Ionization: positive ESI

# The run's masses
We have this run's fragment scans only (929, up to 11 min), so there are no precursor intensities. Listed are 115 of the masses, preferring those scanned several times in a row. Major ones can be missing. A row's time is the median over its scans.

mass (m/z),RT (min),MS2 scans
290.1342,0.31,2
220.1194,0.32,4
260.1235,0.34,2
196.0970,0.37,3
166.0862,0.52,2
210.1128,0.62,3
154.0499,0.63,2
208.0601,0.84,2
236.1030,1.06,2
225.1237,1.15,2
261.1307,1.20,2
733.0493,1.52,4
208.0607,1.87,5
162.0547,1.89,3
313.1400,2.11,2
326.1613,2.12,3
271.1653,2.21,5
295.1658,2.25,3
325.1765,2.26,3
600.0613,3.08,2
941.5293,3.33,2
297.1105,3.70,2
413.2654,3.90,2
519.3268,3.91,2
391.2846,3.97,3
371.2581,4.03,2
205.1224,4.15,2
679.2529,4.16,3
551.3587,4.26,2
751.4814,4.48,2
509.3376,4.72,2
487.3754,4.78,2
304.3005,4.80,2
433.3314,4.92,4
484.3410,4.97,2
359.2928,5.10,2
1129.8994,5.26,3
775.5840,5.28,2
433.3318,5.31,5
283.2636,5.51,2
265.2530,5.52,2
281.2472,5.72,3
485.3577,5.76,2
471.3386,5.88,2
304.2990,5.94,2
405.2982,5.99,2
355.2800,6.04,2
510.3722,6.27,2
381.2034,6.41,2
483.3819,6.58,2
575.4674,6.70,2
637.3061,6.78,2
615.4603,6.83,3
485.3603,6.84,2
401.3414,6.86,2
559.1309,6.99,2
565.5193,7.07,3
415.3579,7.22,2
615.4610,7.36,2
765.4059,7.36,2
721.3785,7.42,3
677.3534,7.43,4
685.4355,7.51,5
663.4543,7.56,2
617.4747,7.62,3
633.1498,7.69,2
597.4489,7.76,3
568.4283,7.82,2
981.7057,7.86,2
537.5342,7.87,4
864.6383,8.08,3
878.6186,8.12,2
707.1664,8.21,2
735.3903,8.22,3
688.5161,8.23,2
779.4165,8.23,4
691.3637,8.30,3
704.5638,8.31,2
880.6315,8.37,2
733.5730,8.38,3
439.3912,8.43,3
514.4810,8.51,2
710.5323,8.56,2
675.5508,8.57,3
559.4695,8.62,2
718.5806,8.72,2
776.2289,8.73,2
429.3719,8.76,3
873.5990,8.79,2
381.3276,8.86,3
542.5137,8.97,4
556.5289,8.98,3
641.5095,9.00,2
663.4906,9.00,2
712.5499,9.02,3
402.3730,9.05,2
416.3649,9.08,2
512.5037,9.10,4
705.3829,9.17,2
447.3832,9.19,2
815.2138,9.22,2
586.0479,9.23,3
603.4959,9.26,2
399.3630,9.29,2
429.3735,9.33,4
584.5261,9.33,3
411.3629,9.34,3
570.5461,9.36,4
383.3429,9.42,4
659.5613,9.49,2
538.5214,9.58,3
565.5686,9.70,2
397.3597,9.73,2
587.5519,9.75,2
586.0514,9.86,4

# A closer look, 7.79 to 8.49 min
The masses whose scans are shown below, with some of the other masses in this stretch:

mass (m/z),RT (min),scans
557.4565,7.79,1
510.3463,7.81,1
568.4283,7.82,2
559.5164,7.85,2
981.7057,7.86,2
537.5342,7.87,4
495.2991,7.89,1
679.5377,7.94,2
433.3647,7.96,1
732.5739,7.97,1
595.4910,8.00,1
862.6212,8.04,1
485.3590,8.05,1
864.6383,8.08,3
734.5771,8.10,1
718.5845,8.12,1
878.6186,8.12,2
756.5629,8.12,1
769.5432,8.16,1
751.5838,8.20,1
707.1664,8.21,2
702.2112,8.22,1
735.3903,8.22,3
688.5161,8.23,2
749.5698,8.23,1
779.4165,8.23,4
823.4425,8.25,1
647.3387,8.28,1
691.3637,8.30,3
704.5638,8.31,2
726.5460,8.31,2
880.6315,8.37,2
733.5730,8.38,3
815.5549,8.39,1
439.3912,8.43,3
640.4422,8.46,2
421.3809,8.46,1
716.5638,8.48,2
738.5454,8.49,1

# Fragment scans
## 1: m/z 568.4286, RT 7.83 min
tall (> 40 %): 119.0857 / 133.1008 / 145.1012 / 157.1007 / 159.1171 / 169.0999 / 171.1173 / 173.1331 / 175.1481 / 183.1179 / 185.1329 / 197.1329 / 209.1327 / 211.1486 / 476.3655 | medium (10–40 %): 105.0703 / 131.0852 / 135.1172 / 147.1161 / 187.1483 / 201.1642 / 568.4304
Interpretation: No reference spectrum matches. No formula scored well. Small ions: 173.1331 C13H17+, 171.1173 C13H15+, 159.1171 C12H15+, 145.1012 C11H13+, 135.1172 C10H15+, 119.0857 C9H11+, 105.0703 C8H9+.

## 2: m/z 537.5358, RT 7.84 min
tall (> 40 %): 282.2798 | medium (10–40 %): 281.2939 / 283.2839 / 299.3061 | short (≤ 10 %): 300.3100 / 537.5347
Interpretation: Tentatively N-[2-(hexadecanoylamino)ethyl]hexadecanamide, CCCCCCCCCCCCCCCC(=O)NCCNC(=O)CCCCCCCCCCCCCCC or a related isomer (C34H68N2O2, [M+H]+).
Peak assignments:
281.2939: C18H37N2+
282.2798: C18H36NO+
299.3061: C18H39N2O+
537.5347: C34H69N2O2+ (precursor)

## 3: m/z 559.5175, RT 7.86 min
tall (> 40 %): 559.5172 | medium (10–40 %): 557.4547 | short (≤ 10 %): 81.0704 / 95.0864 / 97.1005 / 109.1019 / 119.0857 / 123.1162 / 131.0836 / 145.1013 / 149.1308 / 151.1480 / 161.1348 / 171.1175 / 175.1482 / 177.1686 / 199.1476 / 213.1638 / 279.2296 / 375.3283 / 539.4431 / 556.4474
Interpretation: Elutes with scan 2, and together they fit one molecule, C34H68N2O2, as [M+H]+ there and [M+Na]+ here. That would make the ion C34H68N2NaO2+.
Peak assignments:
81.0704: C6H9+
95.0864: C7H11+
97.1005: C7H13+
109.1019: C8H13+
119.0857: C9H11+
123.1162: C9H15+
145.1013: C11H13+
151.1480: C11H19+
171.1175: C13H15+
175.1482: C13H19+
199.1476: C15H19+
213.1638: C16H21+
559.5172: C34H68N2NaO2+ (precursor)

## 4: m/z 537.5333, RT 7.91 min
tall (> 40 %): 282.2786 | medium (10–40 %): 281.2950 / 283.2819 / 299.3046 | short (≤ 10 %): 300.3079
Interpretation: Tentatively N-[2-(hexadecanoylamino)ethyl]hexadecanamide, CCCCCCCCCCCCCCCC(=O)NCCNC(=O)CCCCCCCCCCCCCCC or a related isomer (C34H68N2O2, [M+H]+).
Peak assignments:
281.2950: C18H37N2+
282.2786: C18H36NO+
299.3046: C18H39N2O+

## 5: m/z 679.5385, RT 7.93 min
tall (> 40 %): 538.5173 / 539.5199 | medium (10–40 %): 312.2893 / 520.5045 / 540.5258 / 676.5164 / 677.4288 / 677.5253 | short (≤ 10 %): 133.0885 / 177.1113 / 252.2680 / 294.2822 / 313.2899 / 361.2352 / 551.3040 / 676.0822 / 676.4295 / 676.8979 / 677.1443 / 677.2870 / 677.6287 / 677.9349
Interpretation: Tentatively the lipid PE-Cer 34:0;O3 (C36H75N2O7P, [M+H]+).
Peak assignments:
252.2680: C17H34N+
312.2893: C19H38NO2+
538.5173: C34H68NO3+ (loss of C2H8NO4P)

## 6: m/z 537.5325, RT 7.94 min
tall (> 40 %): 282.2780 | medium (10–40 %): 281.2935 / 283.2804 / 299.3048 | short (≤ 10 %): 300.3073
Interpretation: Tentatively N-[2-(hexadecanoylamino)ethyl]hexadecanamide, CCCCCCCCCCCCCCCC(=O)NCCNC(=O)CCCCCCCCCCCCCCC or a related isomer (C34H68N2O2, [M+H]+). Class: Fatty Acyls.
Peak assignments:
281.2935: C18H37N2+
282.2780: C18H36NO+
299.3048: C18H39N2O+

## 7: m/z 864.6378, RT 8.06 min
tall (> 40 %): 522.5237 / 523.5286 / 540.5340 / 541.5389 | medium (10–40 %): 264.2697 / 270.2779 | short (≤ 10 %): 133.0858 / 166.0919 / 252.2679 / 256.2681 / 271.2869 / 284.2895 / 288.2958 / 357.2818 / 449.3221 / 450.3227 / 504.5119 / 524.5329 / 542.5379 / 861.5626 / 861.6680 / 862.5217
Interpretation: Tentatively the lipid Hex2Cer 34:0;O2 (C46H89NO13, [M+H]+).
Peak assignments:
264.2697: C18H34N+
270.2779: C17H36NO+
357.2818: C24H37O2+
449.3221: C34H41+
450.3227: C26H44NO5+
504.5119: C34H66NO+
522.5237: C34H68NO2+
540.5340: C34H70NO3+

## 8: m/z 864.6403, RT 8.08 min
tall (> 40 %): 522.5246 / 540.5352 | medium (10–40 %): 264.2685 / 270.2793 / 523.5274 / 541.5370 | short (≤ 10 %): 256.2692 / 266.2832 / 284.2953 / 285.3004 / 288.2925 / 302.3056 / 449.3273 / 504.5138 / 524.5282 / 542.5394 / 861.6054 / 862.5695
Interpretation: Tentatively the lipid Hex2Cer 34:0;O2 (C46H89NO13, [M+H]+).
Peak assignments:
264.2685: C18H34N+
266.2832: C18H36N+
270.2793: C17H36NO+
284.2953: C18H38NO+
302.3056: C18H40NO2+
522.5246: C34H68NO2+
540.5352: C34H70NO3+

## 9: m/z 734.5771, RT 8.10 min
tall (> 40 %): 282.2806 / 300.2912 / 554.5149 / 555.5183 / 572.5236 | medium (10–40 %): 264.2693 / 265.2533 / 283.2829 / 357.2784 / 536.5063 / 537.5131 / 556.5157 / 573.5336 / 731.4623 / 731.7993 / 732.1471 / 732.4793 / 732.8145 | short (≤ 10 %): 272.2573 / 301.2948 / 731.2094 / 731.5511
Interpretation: C40H80NO10+; most likely C40H79NO10 as [M+H]+. No structure assigned.
Peak assignments:
264.2693: C18H34N+
265.2533: C18H33O+
272.2573: C16H34NO2+
282.2806: C18H36NO+
300.2912: C18H38NO2+
357.2784: C24H37O2+
536.5063: C34H66NO3+ (loss of C6H14O7)
554.5149: C34H68NO4+ (loss of C6H12O6)
555.5183: C38H67O2+
572.5236: C34H70NO5+ (loss of C6H10O5)

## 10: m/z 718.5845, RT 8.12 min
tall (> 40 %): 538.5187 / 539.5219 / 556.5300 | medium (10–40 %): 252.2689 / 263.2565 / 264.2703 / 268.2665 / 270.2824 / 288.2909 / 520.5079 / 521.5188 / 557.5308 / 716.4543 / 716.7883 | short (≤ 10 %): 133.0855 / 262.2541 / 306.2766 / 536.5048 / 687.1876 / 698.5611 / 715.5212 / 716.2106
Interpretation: C40H80NO9+; most likely C40H79NO9 as [M+H]+. No structure assigned.
Peak assignments:
252.2689: C17H34N+
262.2541: C18H32N+
264.2703: C18H34N+
288.2909: C17H38NO2+
306.2766: C20H36NO+
520.5079: C34H66NO2+ (loss of C6H14O7)
536.5048: C34H66NO3+ (loss of C6H14O6)
538.5187: C34H68NO3+ (loss of C6H12O6)
539.5219: C38H67O+
556.5300: C34H70NO4+ (loss of C6H10O5)

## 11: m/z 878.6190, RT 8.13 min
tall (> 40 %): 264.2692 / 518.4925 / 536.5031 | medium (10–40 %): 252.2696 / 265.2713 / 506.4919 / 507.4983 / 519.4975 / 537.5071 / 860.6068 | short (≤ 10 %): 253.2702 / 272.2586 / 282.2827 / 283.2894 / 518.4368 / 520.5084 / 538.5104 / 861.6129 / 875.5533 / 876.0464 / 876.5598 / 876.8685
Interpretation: Tentatively the lipid Hex2Cer 34:1;O3 (C46H87NO14, [M+H]+).
Peak assignments:
252.2696: C17H34N+
264.2692: C18H34N+
272.2586: C16H34NO2+
506.4919: C33H64NO2+
518.4925: C34H64NO2+
520.5084: C34H66NO2+
536.5031: C34H66NO3+
860.6068: C46H86NO13+ (loss of H2O)

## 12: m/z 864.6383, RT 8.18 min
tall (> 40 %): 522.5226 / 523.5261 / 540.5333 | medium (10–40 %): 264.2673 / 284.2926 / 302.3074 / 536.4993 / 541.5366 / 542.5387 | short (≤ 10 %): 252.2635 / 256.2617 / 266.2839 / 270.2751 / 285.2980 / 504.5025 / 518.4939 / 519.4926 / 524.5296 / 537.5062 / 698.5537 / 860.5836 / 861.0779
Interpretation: Tentatively the lipid Hex2Cer 34:0;O2 (C46H89NO13, [M+H]+).
Peak assignments:
256.2617: C16H34NO+
264.2673: C18H34N+
266.2839: C18H36N+
284.2926: C18H38NO+
302.3074: C18H40NO2+
518.4939: C34H64NO2+
522.5226: C34H68NO2+
536.4993: C34H66NO3+
540.5333: C34H70NO3+
698.5537: C40H76NO8+ (loss of C6H14O5)

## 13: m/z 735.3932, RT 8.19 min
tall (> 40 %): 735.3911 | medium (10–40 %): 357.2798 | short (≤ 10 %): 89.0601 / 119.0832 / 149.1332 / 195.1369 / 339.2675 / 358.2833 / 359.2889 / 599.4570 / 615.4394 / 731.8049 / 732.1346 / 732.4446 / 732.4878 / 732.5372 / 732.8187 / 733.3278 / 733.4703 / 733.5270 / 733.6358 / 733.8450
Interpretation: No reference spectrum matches. No formula scored well. Small ions: 149.1332 C11H17+, 89.0601 C4H9O2+. Often a marker: 89.0601 (polyethylene glycol unit); isomers are possible.

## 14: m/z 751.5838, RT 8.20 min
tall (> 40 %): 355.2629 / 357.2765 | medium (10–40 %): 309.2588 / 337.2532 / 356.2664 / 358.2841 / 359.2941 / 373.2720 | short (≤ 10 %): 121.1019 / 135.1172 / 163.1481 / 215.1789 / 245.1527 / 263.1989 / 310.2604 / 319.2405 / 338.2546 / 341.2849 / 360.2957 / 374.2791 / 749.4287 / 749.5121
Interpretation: Tentative composition C48H79O6+.
Chance of each structure for C48H78O6 [M+H]+:
CC(CCC(=O)OC1CCC2(C)C(C1)CC(O)C1C2CC(O)C2(C)C(C(C)CCC(=O)O)CCC12)C1CCC2C3CCC4CCCCC4(C)C3CCC12C (23%)
CC(CCC(=O)O)C1CCC2C3CCC4CC(OC(=O)CCC(C)C5CCC6C7C(O)CC8CC(O)CCC8(C)C7CCC56C)CCC4(C)C3CCC12C (6%)
something else (71%)
Peak assignments:
121.1019: C9H13+
135.1172: C10H15+
163.1481: C12H19+
215.1789: C16H23+
245.1527: C16H21O2+
263.1989: C17H27O2+
309.2588: C23H33+
319.2405: C24H31+
337.2532: C24H33O+
341.2849: C24H37O+
355.2629: C24H35O2+
357.2765: C24H37O2+
359.2941: C24H39O2+
373.2720: C24H37O3+

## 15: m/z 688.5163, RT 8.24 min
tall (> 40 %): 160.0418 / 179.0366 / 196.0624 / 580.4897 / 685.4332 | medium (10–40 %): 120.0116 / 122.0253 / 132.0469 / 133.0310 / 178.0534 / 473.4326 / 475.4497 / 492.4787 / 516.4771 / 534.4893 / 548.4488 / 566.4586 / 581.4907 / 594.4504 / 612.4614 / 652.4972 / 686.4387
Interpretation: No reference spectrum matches. No formula scored well. Precursor loses 2 H2O to 652.4972.

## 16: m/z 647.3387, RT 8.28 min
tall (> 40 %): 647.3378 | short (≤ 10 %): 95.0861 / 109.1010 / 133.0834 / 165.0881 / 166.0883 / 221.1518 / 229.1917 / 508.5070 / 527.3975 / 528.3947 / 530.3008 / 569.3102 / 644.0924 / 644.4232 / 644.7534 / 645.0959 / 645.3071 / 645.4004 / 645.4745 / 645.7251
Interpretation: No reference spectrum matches. No formula scored well. Small ions: 109.1010 C8H13+, 95.0861 C7H11+.

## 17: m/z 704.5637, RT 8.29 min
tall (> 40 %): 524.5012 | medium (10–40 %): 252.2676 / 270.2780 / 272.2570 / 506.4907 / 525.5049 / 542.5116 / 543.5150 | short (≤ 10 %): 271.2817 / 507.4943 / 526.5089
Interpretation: C39H78NO9+; most likely C39H77NO9 as [M+H]+. No structure assigned. Class: Sphingolipids.
Peak assignments:
252.2676: C17H34N+
270.2780: C17H36NO+
272.2570: C16H34NO2+
506.4907: C33H64NO2+ (loss of C6H14O7)
524.5012: C33H66NO3+ (loss of C6H12O6)
542.5116: C33H68NO4+ (loss of C6H10O5)

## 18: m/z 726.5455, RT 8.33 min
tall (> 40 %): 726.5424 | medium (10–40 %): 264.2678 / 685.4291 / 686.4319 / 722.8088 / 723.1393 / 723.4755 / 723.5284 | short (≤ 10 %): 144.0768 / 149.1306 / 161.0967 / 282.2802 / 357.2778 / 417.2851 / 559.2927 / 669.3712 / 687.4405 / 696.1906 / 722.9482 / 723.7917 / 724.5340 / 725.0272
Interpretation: Comes out with scan 17, and together they fit one molecule, C39H77NO9, as [M+H]+ there and [M+Na]+ here. That would make the ion C39H77NNaO9+.

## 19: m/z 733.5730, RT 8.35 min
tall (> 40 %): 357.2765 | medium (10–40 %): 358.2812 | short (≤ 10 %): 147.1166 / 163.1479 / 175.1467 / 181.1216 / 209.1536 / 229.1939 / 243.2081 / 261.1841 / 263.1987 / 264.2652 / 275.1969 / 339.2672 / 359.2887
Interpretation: Tentative composition C48H77O5+.
Chance of each structure:
CCC=CCC=CCC=CCC=CCC=CCCCCCCCC(=O)OC1CCC2(C)C(CCC3C2CC(O)C2(C)C(C(C)CCC(=O)O)CCC32)C1 as [M+H]+ (9%)
CC(CCC(=O)O)C1CCC2C3CCC4CC(OC(=O)CCC(C)C5CCC6C7CCC8CC(O)CCC8(C)C7CC(O)C56C)CCC4(C)C3CCC12C as [M+H-H2O]+ (8%)
CC(CCC(=O)OC1CCC2(C)C(C1)CC(O)C1C2CCC2(C)C(C(C)CCC(=O)O)CCC12)C1CCC2C3C(O)CC4CCCCC4(C)C3CCC12C as [M+H-H2O]+ (5%)
CC(CCC(=O)OC1CCC2(C)C(CCC3C2CC(O)C2(C)C(C(C)CCC(=O)O)CCC32)C1)C1CCC2C3CCC4CC(O)CCC4(C)C3CCC12C as [M+H-H2O]+ (5%)
CC(CCC(=O)OC1CCC2(C)C(C1)CC(O)C1C2CCC2(C)C(C(C)CCC(=O)O)CCC12)C1CCC2C3CCC4CC(O)CCC4(C)C3CCC12C as [M+H-H2O]+ (in silico) (4%)
something else (69%)
Peak assignments:
261.1841: C17H25O2+
263.1987: C17H27O2+
339.2672: C24H35O+
357.2765: C24H37O2+

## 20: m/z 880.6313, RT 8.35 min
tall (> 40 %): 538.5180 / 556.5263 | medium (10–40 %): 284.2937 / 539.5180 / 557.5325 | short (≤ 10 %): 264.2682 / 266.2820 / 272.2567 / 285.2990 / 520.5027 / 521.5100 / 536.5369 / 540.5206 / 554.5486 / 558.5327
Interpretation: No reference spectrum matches. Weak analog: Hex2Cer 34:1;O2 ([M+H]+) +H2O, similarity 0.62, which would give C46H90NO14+. No formula scored well. Precursor loses C12H20O10 to 556.5263.

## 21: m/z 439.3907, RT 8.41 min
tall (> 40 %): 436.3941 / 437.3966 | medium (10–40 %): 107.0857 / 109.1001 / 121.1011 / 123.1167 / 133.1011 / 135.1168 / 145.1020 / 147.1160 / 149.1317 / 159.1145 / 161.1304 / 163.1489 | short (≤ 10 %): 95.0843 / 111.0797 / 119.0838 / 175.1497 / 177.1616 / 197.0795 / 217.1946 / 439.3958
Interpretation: Ion formula C31H51O+; adduct and structure open. A better scan would help confirm this. Some main peaks are unassigned, so the spectrum may be mixed.

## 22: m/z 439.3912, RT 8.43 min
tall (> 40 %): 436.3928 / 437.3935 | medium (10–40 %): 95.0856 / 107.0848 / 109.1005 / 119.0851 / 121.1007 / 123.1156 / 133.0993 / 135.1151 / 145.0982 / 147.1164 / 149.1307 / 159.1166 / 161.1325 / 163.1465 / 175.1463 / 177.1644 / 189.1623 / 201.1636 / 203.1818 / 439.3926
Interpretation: Ion formula C31H51O+; adduct and structure open. A better scan would help confirm this. Some main peaks are unassigned, so the spectrum may be mixed.

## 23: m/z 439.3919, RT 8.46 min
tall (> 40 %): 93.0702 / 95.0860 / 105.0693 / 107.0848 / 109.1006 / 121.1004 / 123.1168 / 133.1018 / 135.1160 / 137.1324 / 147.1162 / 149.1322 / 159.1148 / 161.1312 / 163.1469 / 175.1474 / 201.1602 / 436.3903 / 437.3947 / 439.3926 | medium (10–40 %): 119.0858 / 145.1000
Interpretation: Ion formula C31H51O+; adduct and structure open.
Peak assignments:
93.0702: C7H9+
95.0860: C7H11+
105.0693: C8H9+
107.0848: C8H11+
109.1006: C8H13+
119.0858: C9H11+
121.1004: C9H13+
123.1168: C9H15+
133.1018: C10H13+
135.1160: C10H15+
137.1324: C10H17+
145.1000: C11H13+
147.1162: C11H15+
149.1322: C11H17+
161.1312: C12H17+
163.1469: C12H19+
175.1474: C13H19+
439.3926: C31H51O+ (precursor)

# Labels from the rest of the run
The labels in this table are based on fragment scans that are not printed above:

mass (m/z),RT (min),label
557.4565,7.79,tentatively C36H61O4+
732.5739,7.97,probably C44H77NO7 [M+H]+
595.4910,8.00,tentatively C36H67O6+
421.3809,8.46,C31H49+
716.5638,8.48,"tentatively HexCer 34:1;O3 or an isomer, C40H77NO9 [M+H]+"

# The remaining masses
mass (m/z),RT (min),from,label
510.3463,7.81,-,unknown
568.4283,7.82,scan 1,unknown
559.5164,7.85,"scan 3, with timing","probably [M+Na]+ of the molecule that gives 537.5342 (tentatively N-[2-(hexadecanoylamino)ethyl]hexadecanamide or an isomer), usually a lab contaminant"
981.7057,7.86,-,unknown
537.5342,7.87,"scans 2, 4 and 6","tentatively N-[2-(hexadecanoylamino)ethyl]hexadecanamide or an isomer, C34H68N2O2 [M+H]+, usually a lab contaminant"
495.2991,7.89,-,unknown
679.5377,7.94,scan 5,"tentatively PE-Cer 34:0;O3, C36H75N2O7P [M+H]+"
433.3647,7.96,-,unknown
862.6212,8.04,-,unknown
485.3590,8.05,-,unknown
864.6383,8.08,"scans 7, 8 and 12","tentatively Hex2Cer 34:0;O2, C46H89NO13 [M+H]+"
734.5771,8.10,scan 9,probably C40H79NO10 [M+H]+
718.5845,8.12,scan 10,probably C40H79NO9 [M+H]+
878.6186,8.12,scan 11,"tentatively Hex2Cer 34:1;O3, C46H87NO14 [M+H]+"
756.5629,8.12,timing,probably [M+Na]+ of the molecule that gives 734.5771 (C40H79NO10)
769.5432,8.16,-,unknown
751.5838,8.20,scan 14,tentatively C48H79O6+
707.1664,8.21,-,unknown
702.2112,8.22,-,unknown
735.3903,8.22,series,"probably an ethoxylated polymer, in a series 44.026 Da apart in neutral mass"
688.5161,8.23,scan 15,unknown
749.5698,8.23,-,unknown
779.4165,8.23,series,"probably an ethoxylated polymer, in a series 44.026 Da apart in neutral mass"
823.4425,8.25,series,"probably an ethoxylated polymer, in a series 44.026 Da apart in neutral mass"
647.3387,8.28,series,"probably an ethoxylated polymer, in a series 44.026 Da apart in neutral mass"
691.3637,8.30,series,"probably an ethoxylated polymer, in a series 44.026 Da apart in neutral mass"
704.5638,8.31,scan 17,probably C39H77NO9 [M+H]+
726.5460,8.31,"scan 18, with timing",probably [M+Na]+ of the molecule that gives 704.5638 (C39H77NO9)
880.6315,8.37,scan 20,unknown
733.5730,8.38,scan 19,tentatively C48H77O5+
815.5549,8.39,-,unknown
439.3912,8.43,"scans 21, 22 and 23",probably C31H51O+ (the spectrum may be mixed)
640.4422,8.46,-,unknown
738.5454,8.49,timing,probably [M+Na]+ of the molecule that gives 716.5638 (tentatively HexCer 34:1;O3 or an isomer)

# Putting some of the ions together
- At 7.87 min, 2 masses probably come from one molecule, tentatively N-[2-(hexadecanoylamino)ethyl]hexadecanamide or an isomer (C34H68N2O2), usually a lab contaminant: 537.5342 [M+H]+ and 559.5164 [M+Na]+.
- At 8.10 min, 2 masses probably come from one molecule, C40H79NO10: 734.5771 [M+H]+ and 756.5629 [M+Na]+.
- At 8.31 min, 2 masses probably come from one molecule, C39H77NO9: 704.5638 [M+H]+ and 726.5460 [M+Na]+.
- At 8.48 min, 2 masses probably come from one molecule, tentatively HexCer 34:1;O3 or an isomer (C40H77NO9): 716.5638 [M+H]+ and 738.5454 [M+Na]+.